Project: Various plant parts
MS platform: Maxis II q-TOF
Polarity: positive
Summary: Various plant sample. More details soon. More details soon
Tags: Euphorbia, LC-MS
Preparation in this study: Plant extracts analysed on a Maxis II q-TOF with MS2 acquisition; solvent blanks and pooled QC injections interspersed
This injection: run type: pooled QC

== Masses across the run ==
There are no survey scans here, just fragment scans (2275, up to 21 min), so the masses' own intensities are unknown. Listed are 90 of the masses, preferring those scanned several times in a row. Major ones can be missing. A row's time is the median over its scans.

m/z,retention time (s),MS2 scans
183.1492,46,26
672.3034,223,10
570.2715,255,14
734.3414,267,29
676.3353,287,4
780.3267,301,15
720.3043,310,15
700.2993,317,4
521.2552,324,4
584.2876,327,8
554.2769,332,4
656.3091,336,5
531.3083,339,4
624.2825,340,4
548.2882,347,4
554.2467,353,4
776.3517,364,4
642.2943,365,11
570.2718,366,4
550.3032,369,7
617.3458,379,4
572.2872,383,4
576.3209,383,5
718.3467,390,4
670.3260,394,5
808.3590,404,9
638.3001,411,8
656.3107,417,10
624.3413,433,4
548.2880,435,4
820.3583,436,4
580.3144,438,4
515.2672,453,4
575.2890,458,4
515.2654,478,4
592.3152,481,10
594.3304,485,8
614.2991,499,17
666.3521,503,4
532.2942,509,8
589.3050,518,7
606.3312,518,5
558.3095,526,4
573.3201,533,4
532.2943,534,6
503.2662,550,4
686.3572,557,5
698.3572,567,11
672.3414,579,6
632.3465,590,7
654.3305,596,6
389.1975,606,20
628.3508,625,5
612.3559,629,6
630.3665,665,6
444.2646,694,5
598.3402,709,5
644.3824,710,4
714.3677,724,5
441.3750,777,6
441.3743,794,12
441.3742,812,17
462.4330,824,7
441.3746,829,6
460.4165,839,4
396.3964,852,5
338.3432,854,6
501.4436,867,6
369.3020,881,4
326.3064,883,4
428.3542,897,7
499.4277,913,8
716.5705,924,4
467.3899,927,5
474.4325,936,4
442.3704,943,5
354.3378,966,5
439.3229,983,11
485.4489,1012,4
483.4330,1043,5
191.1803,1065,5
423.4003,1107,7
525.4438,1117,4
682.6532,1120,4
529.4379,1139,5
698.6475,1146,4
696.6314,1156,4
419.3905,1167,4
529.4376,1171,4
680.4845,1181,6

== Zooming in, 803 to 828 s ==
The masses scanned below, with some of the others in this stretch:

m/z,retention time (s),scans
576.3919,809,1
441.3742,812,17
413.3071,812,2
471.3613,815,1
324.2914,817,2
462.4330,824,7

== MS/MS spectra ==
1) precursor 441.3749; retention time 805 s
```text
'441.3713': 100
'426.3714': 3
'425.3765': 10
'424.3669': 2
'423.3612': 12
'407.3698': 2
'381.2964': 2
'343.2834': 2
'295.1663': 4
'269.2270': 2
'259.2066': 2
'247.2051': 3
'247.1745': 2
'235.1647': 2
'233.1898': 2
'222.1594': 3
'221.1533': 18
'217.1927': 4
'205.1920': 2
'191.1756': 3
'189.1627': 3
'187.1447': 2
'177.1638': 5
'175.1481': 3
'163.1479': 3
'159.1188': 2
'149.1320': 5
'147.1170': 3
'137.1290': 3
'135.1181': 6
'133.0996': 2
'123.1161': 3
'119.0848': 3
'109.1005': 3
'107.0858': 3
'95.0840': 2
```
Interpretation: Likely formula C30H48O2 ([M+H]+, ion C30H49O2+). (p = 0.84).
Peaks: 441.3713 = C30H49O2+ precursor | 423.3612 = C30H47O+ (H2O lost) | 269.2270 = C20H29+ | 259.2066 = C18H27O+ | 247.2051 = C17H27O+ | 233.1898 = C16H25O+ | 221.1533 = C14H21O2+ | 217.1927 = C16H25+ | 189.1627 = C14H21+ | 177.1638 = C13H21+ | 175.1481 = C13H19+ | 163.1479 = C12H19+ | 149.1320 = C11H17+ | 147.1170 = C11H15+ | 135.1181 = C10H15+ | 133.0996 = C10H13+ | 123.1161 = C9H15+ | 119.0848 = C9H11+ | 109.1005 = C8H13+ | 107.0858 = C8H11+ | 95.0840 = C7H11+

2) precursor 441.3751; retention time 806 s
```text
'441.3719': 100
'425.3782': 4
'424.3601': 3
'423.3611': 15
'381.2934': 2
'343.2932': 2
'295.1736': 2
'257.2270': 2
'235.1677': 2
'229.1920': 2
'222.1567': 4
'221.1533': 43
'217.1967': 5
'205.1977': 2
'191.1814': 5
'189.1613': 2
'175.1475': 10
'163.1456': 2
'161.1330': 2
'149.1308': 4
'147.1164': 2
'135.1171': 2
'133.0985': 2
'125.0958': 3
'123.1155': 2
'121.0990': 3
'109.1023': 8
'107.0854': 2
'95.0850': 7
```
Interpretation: Likely formula C30H48O2 ([M+H]+, ion C30H49O2+). A better scan would help confirm this. (p = 0.80).
Peaks: 441.3719 = C30H49O2+ precursor | 423.3611 = C30H47O+ (H2O lost) | 257.2270 = C19H29+ | 235.1677 = C15H23O2+ | 229.1920 = C17H25+ | 221.1533 = C14H21O2+ | 217.1967 = C16H25+ | 189.1613 = C14H21+ | 175.1475 = C13H19+ | 161.1330 = C12H17+ | 149.1308 = C11H17+ | 147.1164 = C11H15+ | 135.1171 = C10H15+ | 125.0958 = C8H13O+ | 123.1155 = C9H15+ | 109.1023 = C8H13+ | 107.0854 = C8H11+ | 95.0850 = C7H11+

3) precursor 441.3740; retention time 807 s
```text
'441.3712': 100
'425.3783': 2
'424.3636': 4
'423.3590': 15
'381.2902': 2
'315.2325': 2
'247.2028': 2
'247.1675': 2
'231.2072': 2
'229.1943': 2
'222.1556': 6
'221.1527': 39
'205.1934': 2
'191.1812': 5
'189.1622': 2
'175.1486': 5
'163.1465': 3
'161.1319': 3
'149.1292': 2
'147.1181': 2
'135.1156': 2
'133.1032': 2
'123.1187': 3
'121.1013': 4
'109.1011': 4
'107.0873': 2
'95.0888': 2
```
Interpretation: Likely formula C30H48O2 ([M+H]+, ion C30H49O2+). A better scan would help confirm this. (p = 0.84).
Peaks: 441.3712 = C30H49O2+ precursor | 423.3590 = C30H47O+ (H2O lost) | 315.2325 = C21H31O2+ | 247.2028 = C17H27O+ | 247.1675 = C16H23O2+ | 229.1943 = C17H25+ | 221.1527 = C14H21O2+ | 205.1934 = C15H25+ | 191.1812 = C14H23+ | 189.1622 = C14H21+ | 175.1486 = C13H19+ | 163.1465 = C12H19+ | 161.1319 = C12H17+ | 147.1181 = C11H15+ | 135.1156 = C10H15+ | 121.1013 = C9H13+ | 109.1011 = C8H13+

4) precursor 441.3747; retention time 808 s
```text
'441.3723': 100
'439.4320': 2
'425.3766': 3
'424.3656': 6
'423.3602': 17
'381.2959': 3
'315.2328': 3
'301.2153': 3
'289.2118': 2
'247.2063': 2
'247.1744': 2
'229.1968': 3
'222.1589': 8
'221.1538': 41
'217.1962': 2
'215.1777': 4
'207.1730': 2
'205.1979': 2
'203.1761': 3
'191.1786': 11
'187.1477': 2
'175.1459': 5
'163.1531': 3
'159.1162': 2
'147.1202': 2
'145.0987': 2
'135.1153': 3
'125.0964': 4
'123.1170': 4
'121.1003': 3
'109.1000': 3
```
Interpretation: Ion formula probably C30H49O2+. A better scan would help confirm this. (p = 0.90).
Peaks: 441.3723 = C30H49O2+ precursor | 423.3602 = C30H47O+ (H2O lost) | 315.2328 = C21H31O2+ | 301.2153 = C20H29O2+ | 247.2063 = C17H27O+ | 229.1968 = C17H25+ | 221.1538 = C14H21O2+ | 217.1962 = C16H25+ | 215.1777 = C16H23+ | 207.1730 = C14H23O+ | 191.1786 = C14H23+ | 187.1477 = C14H19+ | 175.1459 = C13H19+ | 159.1162 = C12H15+ | 135.1153 = C10H15+ | 125.0964 = C8H13O+ | 123.1170 = C9H15+ | 121.1003 = C9H13+ | 109.1000 = C8H13+

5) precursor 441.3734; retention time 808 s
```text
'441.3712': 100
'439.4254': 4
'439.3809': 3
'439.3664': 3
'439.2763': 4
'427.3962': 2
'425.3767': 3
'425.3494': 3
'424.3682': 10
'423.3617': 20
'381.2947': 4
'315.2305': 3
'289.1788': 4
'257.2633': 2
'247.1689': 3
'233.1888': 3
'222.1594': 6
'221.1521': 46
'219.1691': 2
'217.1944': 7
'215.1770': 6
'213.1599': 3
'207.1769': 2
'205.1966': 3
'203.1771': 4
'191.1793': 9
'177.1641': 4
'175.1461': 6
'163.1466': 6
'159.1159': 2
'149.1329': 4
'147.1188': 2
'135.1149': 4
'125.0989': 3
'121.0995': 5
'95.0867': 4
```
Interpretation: Likely formula C30H48O2 ([M+H]+, ion C30H49O2+). (p = 0.80).
Peaks: 441.3712 = C30H49O2+ precursor | 423.3617 = C30H47O+ (H2O lost) | 315.2305 = C21H31O2+ | 247.1689 = C16H23O2+ | 233.1888 = C16H25O+ | 221.1521 = C14H21O2+ | 217.1944 = C16H25+ | 215.1770 = C16H23+ | 205.1966 = C15H25+ | 203.1771 = C15H23+ | 191.1793 = C14H23+ | 177.1641 = C13H21+ | 175.1461 = C13H19+ | 163.1466 = C12H19+ | 159.1159 = C12H15+ | 149.1329 = C11H17+ | 135.1149 = C10H15+ | 121.0995 = C9H13+ | 95.0867 = C7H11+

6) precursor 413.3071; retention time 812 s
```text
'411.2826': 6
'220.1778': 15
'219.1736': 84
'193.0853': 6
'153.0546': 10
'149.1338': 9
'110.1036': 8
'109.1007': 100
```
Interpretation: Ion formula probably C27H41O3+. (p = 0.85).
Ranked candidates for C27H40O3 [M+H]+: CCCCC=CC(C)=CC=CC(=O)OC1CCC2CC(=O)C(=C(C)C)CC2(C)C1C (in silico) 0.08 | CC=CCCC=CCCC=CC(=O)OC(=O)C=C(C)CCC=C(C)CCC=C(C)C 0.06 | not listed 0.86
Peaks: 219.1736 = C15H23O+ | 193.0853 = C11H13O3+ | 153.0546 = C8H9O3+ | 149.1338 = C11H17+ | 109.1007 = C8H13+

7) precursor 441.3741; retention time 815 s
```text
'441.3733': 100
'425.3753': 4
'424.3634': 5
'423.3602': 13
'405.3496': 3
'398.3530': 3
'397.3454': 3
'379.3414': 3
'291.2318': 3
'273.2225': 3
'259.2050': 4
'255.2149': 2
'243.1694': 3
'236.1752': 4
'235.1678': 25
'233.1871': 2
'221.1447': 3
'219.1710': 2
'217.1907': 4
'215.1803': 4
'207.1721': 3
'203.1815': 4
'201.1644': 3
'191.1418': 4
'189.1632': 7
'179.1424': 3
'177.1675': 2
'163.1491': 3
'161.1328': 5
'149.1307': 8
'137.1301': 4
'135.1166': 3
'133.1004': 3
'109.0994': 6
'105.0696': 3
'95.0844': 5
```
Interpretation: The ion is C30H49O2+. (p = 1.00). Class: Prenol lipids.
Peaks: 441.3733 = C30H49O2+ precursor | 423.3602 = C30H47O+ (H2O lost) | 405.3496 = C30H45+ (2 H2O lost) | 397.3454 = C28H45O+ (C2H4O lost) | 291.2318 = C19H31O2+ | 273.2225 = C19H29O+ | 259.2050 = C18H27O+ | 235.1678 = C15H23O2+ | 233.1871 = C16H25O+ | 215.1803 = C16H23+ | 207.1721 = C14H23O+ | 201.1644 = C15H21+ | 191.1418 = C13H19O+ | 189.1632 = C14H21+ | 179.1424 = C12H19O+ | 163.1491 = C12H19+ | 161.1328 = C12H17+ | 149.1307 = C11H17+ | 135.1166 = C10H15+ | 133.1004 = C10H13+ | 109.0994 = C8H13+ | 105.0696 = C8H9+ | 95.0844 = C7H11+

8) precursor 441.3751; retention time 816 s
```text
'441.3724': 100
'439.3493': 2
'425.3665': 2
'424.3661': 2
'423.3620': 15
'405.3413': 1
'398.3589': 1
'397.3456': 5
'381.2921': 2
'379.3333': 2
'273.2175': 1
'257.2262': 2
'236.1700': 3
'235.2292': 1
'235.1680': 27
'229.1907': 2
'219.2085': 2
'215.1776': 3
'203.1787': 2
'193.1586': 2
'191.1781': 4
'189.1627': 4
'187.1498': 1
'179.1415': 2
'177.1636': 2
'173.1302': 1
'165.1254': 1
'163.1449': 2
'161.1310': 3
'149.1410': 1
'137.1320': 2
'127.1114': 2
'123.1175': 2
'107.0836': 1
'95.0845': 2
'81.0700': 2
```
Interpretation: The ion is C30H49O2+. (p = 1.00). Class: Prenol lipids.
Peaks: 441.3724 = C30H49O2+ precursor | 423.3620 = C30H47O+ (H2O lost) | 397.3456 = C28H45O+ (C2H4O lost) | 379.3333 = C28H43+ (C2H6O2 lost) | 273.2175 = C19H29O+ | 257.2262 = C19H29+ | 235.1680 = C15H23O2+ | 219.2085 = C16H27+ | 215.1776 = C16H23+ | 203.1787 = C15H23+ | 193.1586 = C13H21O+ | 191.1781 = C14H23+ | 189.1627 = C14H21+ | 187.1498 = C14H19+ | 179.1415 = C12H19O+ | 177.1636 = C13H21+ | 173.1302 = C13H17+ | 165.1254 = C11H17O+ | 161.1310 = C12H17+ | 137.1320 = C10H17+ | 127.1114 = C8H15O+ | 123.1175 = C9H15+ | 107.0836 = C8H11+ | 95.0845 = C7H11+ | 81.0700 = C6H9+

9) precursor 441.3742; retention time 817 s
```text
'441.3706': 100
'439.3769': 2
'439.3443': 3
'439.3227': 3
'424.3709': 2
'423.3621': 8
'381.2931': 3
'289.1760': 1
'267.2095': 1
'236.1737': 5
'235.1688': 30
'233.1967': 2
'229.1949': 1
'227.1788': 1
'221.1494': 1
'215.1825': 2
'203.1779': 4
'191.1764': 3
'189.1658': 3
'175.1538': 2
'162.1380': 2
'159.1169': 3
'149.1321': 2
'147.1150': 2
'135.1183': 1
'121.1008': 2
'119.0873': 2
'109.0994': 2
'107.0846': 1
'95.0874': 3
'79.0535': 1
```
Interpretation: Ion formula probably C30H49O2+. (p = 0.81).
Peaks: 441.3706 = C30H49O2+ precursor | 423.3621 = C30H47O+ (H2O lost) | 267.2095 = C20H27+ | 235.1688 = C15H23O2+ | 229.1949 = C17H25+ | 227.1788 = C17H23+ | 203.1779 = C15H23+ | 159.1169 = C12H15+ | 149.1321 = C11H17+ | 147.1150 = C11H15+ | 135.1183 = C10H15+ | 121.1008 = C9H13+ | 109.0994 = C8H13+ | 107.0846 = C8H11+ | 79.0535 = C6H7+

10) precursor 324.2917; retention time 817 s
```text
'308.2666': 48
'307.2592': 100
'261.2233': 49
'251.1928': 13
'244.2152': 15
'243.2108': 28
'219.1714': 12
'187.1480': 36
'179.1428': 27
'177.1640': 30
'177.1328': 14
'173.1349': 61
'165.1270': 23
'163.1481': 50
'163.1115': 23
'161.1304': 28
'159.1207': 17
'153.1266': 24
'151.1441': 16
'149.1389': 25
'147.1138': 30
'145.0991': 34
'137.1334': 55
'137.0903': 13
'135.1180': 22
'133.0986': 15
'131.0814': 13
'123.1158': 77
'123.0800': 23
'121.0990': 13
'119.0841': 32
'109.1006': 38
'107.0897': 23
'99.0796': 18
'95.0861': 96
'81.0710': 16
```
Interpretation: Ion formula probably C20H38NO2+. (p = 0.73).
Peaks: 307.2592 = C20H35O2+ (NH3 lost) | 261.2233 = C18H29O+ | 243.2108 = C18H27+ | 179.1428 = C12H19O+ | 177.1640 = C13H21+ | 165.1270 = C11H17O+ | 163.1481 = C12H19+ | 163.1115 = C11H15O+ | 161.1304 = C12H17+ | 153.1266 = C10H17O+ | 145.0991 = C11H13+ | 137.1334 = C10H17+ | 135.1180 = C10H15+ | 123.1158 = C9H15+ | 123.0800 = C8H11O+ | 121.0990 = C9H13+ | 119.0841 = C9H11+ | 109.1006 = C8H13+ | 99.0796 = C6H11O+ | 95.0861 = C7H11+ | 81.0710 = C6H9+

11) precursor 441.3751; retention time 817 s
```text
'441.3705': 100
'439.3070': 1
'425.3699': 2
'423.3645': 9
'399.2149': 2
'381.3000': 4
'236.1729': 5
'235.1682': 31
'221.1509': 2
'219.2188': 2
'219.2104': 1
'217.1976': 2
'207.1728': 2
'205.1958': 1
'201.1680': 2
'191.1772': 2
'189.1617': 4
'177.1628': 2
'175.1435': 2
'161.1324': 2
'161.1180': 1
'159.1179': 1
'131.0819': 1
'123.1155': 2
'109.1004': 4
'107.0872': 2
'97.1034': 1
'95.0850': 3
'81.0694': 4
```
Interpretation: Likely formula C30H48O2 ([M+H]+, ion C30H49O2+). (p = 0.89).
Peaks: 441.3705 = C30H49O2+ precursor | 423.3645 = C30H47O+ (H2O lost) | 235.1682 = C15H23O2+ | 221.1509 = C14H21O2+ | 219.2104 = C16H27+ | 207.1728 = C14H23O+ | 205.1958 = C15H25+ | 191.1772 = C14H23+ | 189.1617 = C14H21+ | 177.1628 = C13H21+ | 161.1324 = C12H17+ | 159.1179 = C12H15+ | 123.1155 = C9H15+ | 109.1004 = C8H13+ | 95.0850 = C7H11+ | 81.0694 = C6H9+

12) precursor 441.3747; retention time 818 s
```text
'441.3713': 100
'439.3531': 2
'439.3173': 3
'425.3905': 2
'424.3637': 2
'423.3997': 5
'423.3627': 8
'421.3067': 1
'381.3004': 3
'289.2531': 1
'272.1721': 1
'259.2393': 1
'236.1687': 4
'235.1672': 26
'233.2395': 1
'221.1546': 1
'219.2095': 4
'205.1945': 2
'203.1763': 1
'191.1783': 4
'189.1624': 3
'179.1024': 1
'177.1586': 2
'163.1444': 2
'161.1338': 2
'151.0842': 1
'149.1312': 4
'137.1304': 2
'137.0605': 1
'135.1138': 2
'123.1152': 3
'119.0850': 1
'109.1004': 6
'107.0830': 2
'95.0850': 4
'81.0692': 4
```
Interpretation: Likely formula C30H48O2 ([M+H]+, ion C30H49O2+). (p = 0.89).
Peaks: 441.3713 = C30H49O2+ precursor | 423.3627 = C30H47O+ (H2O lost) | 289.2531 = C20H33O+ | 259.2393 = C19H31+ | 235.1672 = C15H23O2+ | 221.1546 = C14H21O2+ | 219.2095 = C16H27+ | 205.1945 = C15H25+ | 191.1783 = C14H23+ | 189.1624 = C14H21+ | 161.1338 = C12H17+ | 149.1312 = C11H17+ | 137.1304 = C10H17+ | 137.0605 = C8H9O2+ | 123.1152 = C9H15+ | 119.0850 = C9H11+ | 109.1004 = C8H13+ | 95.0850 = C7H11+ | 81.0692 = C6H9+

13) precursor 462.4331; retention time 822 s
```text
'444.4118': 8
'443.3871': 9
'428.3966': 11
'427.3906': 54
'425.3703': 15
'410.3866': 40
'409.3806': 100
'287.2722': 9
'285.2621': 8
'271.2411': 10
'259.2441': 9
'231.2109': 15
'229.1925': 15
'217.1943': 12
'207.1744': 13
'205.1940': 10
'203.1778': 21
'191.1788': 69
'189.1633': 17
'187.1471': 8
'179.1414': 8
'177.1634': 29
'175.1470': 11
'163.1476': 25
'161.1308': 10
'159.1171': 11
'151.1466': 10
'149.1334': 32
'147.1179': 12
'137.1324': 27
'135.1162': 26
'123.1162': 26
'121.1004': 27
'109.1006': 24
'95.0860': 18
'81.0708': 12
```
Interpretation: Likely formula C30H52O2 ([M+NH4]+, ion C30H56NO2+). (p = 0.95).
Peaks: 427.3906 = C30H51O+ (H2O + NH3 lost) | 409.3806 = C30H49+ (2 H2O + NH3 lost) | 287.2722 = C21H35+ | 259.2441 = C19H31+ | 231.2109 = C17H27+ | 229.1925 = C17H25+ | 217.1943 = C16H25+ | 207.1744 = C14H23O+ | 205.1940 = C15H25+ | 203.1778 = C15H23+ | 191.1788 = C14H23+ | 189.1633 = C14H21+ | 187.1471 = C14H19+ | 179.1414 = C12H19O+ | 177.1634 = C13H21+ | 175.1470 = C13H19+ | 163.1476 = C12H19+ | 161.1308 = C12H17+ | 159.1171 = C12H15+ | 151.1466 = C11H19+ | 149.1334 = C11H17+ | 147.1179 = C11H15+ | 137.1324 = C10H17+ | 135.1162 = C10H15+ | 123.1162 = C9H15+ | 121.1004 = C9H13+ | 109.1006 = C8H13+ | 95.0860 = C7H11+ | 81.0708 = C6H9+

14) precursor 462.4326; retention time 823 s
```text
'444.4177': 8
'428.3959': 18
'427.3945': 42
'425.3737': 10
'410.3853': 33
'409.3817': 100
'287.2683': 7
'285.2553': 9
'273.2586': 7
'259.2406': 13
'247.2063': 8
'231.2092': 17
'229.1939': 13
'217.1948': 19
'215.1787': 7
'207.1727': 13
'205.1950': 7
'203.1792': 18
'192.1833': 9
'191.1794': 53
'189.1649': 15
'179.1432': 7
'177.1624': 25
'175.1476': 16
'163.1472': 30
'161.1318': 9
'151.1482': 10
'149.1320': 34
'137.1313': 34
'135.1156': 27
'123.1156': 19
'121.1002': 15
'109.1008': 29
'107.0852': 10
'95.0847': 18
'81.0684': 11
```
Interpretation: Likely formula C30H52O2 ([M+NH4]+, ion C30H56NO2+). (p = 0.95).
Peaks: 444.4177 = C30H54NO+ (H2O lost) | 427.3945 = C30H51O+ (H2O + NH3 lost) | 409.3817 = C30H49+ (2 H2O + NH3 lost) | 273.2586 = C20H33+ | 259.2406 = C19H31+ | 247.2063 = C17H27O+ | 231.2092 = C17H27+ | 229.1939 = C17H25+ | 217.1948 = C16H25+ | 215.1787 = C16H23+ | 207.1727 = C14H23O+ | 205.1950 = C15H25+ | 203.1792 = C15H23+ | 191.1794 = C14H23+ | 189.1649 = C14H21+ | 179.1432 = C12H19O+ | 177.1624 = C13H21+ | 175.1476 = C13H19+ | 163.1472 = C12H19+ | 161.1318 = C12H17+ | 151.1482 = C11H19+ | 149.1320 = C11H17+ | 137.1313 = C10H17+ | 135.1156 = C10H15+ | 123.1156 = C9H15+ | 121.1002 = C9H13+ | 109.1008 = C8H13+ | 107.0852 = C8H11+ | 95.0847 = C7H11+ | 81.0684 = C6H9+

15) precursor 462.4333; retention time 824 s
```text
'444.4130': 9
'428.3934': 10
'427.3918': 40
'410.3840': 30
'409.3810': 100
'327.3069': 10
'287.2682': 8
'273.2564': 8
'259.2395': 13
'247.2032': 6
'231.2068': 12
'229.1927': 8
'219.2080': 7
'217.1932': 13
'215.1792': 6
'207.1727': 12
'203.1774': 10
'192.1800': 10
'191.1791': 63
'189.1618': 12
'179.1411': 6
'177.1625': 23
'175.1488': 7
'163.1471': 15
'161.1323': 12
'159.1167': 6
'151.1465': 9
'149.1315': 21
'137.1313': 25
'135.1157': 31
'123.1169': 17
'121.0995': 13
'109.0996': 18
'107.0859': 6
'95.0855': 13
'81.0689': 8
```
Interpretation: Likely formula C30H52O2 ([M+NH4]+, ion C30H56NO2+). (p = 0.95).
Peaks: 427.3918 = C30H51O+ (H2O + NH3 lost) | 409.3810 = C30H49+ (2 H2O + NH3 lost) | 273.2564 = C20H33+ | 259.2395 = C19H31+ | 247.2032 = C17H27O+ | 229.1927 = C17H25+ | 219.2080 = C16H27+ | 217.1932 = C16H25+ | 215.1792 = C16H23+ | 207.1727 = C14H23O+ | 203.1774 = C15H23+ | 191.1791 = C14H23+ | 189.1618 = C14H21+ | 179.1411 = C12H19O+ | 177.1625 = C13H21+ | 175.1488 = C13H19+ | 163.1471 = C12H19+ | 161.1323 = C12H17+ | 159.1167 = C12H15+ | 151.1465 = C11H19+ | 149.1315 = C11H17+ | 137.1313 = C10H17+ | 135.1157 = C10H15+ | 123.1169 = C9H15+ | 121.0995 = C9H13+ | 109.0996 = C8H13+ | 107.0859 = C8H11+ | 95.0855 = C7H11+ | 81.0689 = C6H9+

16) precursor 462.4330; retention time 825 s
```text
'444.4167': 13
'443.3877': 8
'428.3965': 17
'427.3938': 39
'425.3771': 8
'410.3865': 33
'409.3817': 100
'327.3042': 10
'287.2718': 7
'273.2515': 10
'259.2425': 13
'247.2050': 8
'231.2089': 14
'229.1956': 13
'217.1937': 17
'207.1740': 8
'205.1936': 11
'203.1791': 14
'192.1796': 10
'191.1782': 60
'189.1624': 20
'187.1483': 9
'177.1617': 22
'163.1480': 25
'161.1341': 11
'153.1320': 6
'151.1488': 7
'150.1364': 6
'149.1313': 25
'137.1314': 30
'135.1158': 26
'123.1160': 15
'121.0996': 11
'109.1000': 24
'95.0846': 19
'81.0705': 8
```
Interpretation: Likely formula C30H52O2 ([M+NH4]+, ion C30H56NO2+). (p = 0.95).
Peaks: 444.4167 = C30H54NO+ (H2O lost) | 427.3938 = C30H51O+ (H2O + NH3 lost) | 409.3817 = C30H49+ (2 H2O + NH3 lost) | 287.2718 = C21H35+ | 259.2425 = C19H31+ | 247.2050 = C17H27O+ | 231.2089 = C17H27+ | 229.1956 = C17H25+ | 217.1937 = C16H25+ | 207.1740 = C14H23O+ | 205.1936 = C15H25+ | 203.1791 = C15H23+ | 191.1782 = C14H23+ | 189.1624 = C14H21+ | 187.1483 = C14H19+ | 177.1617 = C13H21+ | 163.1480 = C12H19+ | 151.1488 = C11H19+ | 149.1313 = C11H17+ | 137.1314 = C10H17+ | 135.1158 = C10H15+ | 123.1160 = C9H15+ | 121.0996 = C9H13+ | 109.1000 = C8H13+ | 95.0846 = C7H11+ | 81.0705 = C6H9+

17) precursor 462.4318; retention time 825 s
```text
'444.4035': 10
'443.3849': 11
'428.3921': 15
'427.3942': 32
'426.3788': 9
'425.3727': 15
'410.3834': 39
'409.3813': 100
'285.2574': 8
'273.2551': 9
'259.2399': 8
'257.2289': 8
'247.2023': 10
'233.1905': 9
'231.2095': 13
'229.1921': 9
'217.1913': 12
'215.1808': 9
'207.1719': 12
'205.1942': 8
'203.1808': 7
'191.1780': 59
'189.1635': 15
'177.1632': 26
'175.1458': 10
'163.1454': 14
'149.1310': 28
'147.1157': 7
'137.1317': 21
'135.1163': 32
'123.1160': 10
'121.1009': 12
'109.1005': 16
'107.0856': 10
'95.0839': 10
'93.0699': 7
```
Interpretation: Likely formula C30H52O2 ([M+NH4]+, ion C30H56NO2+). (p = 0.94).
Peaks: 428.3921 = C29H50NO+ | 427.3942 = C30H51O+ (H2O + NH3 lost) | 409.3813 = C30H49+ (2 H2O + NH3 lost) | 273.2551 = C20H33+ | 259.2399 = C19H31+ | 247.2023 = C17H27O+ | 233.1905 = C16H25O+ | 231.2095 = C17H27+ | 229.1921 = C17H25+ | 215.1808 = C16H23+ | 207.1719 = C14H23O+ | 205.1942 = C15H25+ | 203.1808 = C15H23+ | 191.1780 = C14H23+ | 189.1635 = C14H21+ | 177.1632 = C13H21+ | 175.1458 = C13H19+ | 149.1310 = C11H17+ | 147.1157 = C11H15+ | 137.1317 = C10H17+ | 135.1163 = C10H15+ | 123.1160 = C9H15+ | 121.1009 = C9H13+ | 109.1005 = C8H13+ | 107.0856 = C8H11+ | 95.0839 = C7H11+ | 93.0699 = C7H9+

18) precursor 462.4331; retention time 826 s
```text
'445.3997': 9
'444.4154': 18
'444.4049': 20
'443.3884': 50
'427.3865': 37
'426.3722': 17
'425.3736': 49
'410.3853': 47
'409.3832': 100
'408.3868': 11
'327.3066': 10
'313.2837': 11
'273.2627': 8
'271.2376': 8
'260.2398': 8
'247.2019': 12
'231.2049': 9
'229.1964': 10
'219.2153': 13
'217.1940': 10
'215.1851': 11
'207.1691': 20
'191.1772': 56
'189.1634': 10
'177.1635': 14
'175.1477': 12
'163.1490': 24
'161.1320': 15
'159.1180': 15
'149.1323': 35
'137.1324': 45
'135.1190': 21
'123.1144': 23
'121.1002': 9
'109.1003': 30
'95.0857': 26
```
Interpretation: Likely formula C30H52O2 ([M+NH4]+, ion C30H56NO2+). (p = 0.91).
Peaks: 445.3997 = C30H53O2+ (NH3 lost) | 444.4154 = C30H54NO+ (H2O lost) | 409.3832 = C30H49+ (2 H2O + NH3 lost) | 408.3868 = C26H50NO2+ (C4H6 lost) | 260.2398 = C18H30N+ | 229.1964 = C17H25+ | 217.1940 = C16H25+ | 191.1772 = C14H23+ | 189.1634 = C14H21+ | 177.1635 = C13H21+ | 175.1477 = C13H19+ | 163.1490 = C12H19+ | 161.1320 = C12H17+ | 159.1180 = C12H15+ | 149.1323 = C11H17+ | 137.1324 = C10H17+ | 121.1002 = C9H13+ | 109.1003 = C8H13+ | 95.0857 = C7H11+

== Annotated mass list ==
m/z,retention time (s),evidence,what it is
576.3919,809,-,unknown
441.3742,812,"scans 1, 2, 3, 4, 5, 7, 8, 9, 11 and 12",probably C30H48O2 [M+H]+
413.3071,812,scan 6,tentatively C27H41O3+
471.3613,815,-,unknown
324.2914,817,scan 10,tentatively C20H38NO2+
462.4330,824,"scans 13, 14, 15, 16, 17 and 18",probably C30H52O2 [M+NH4]+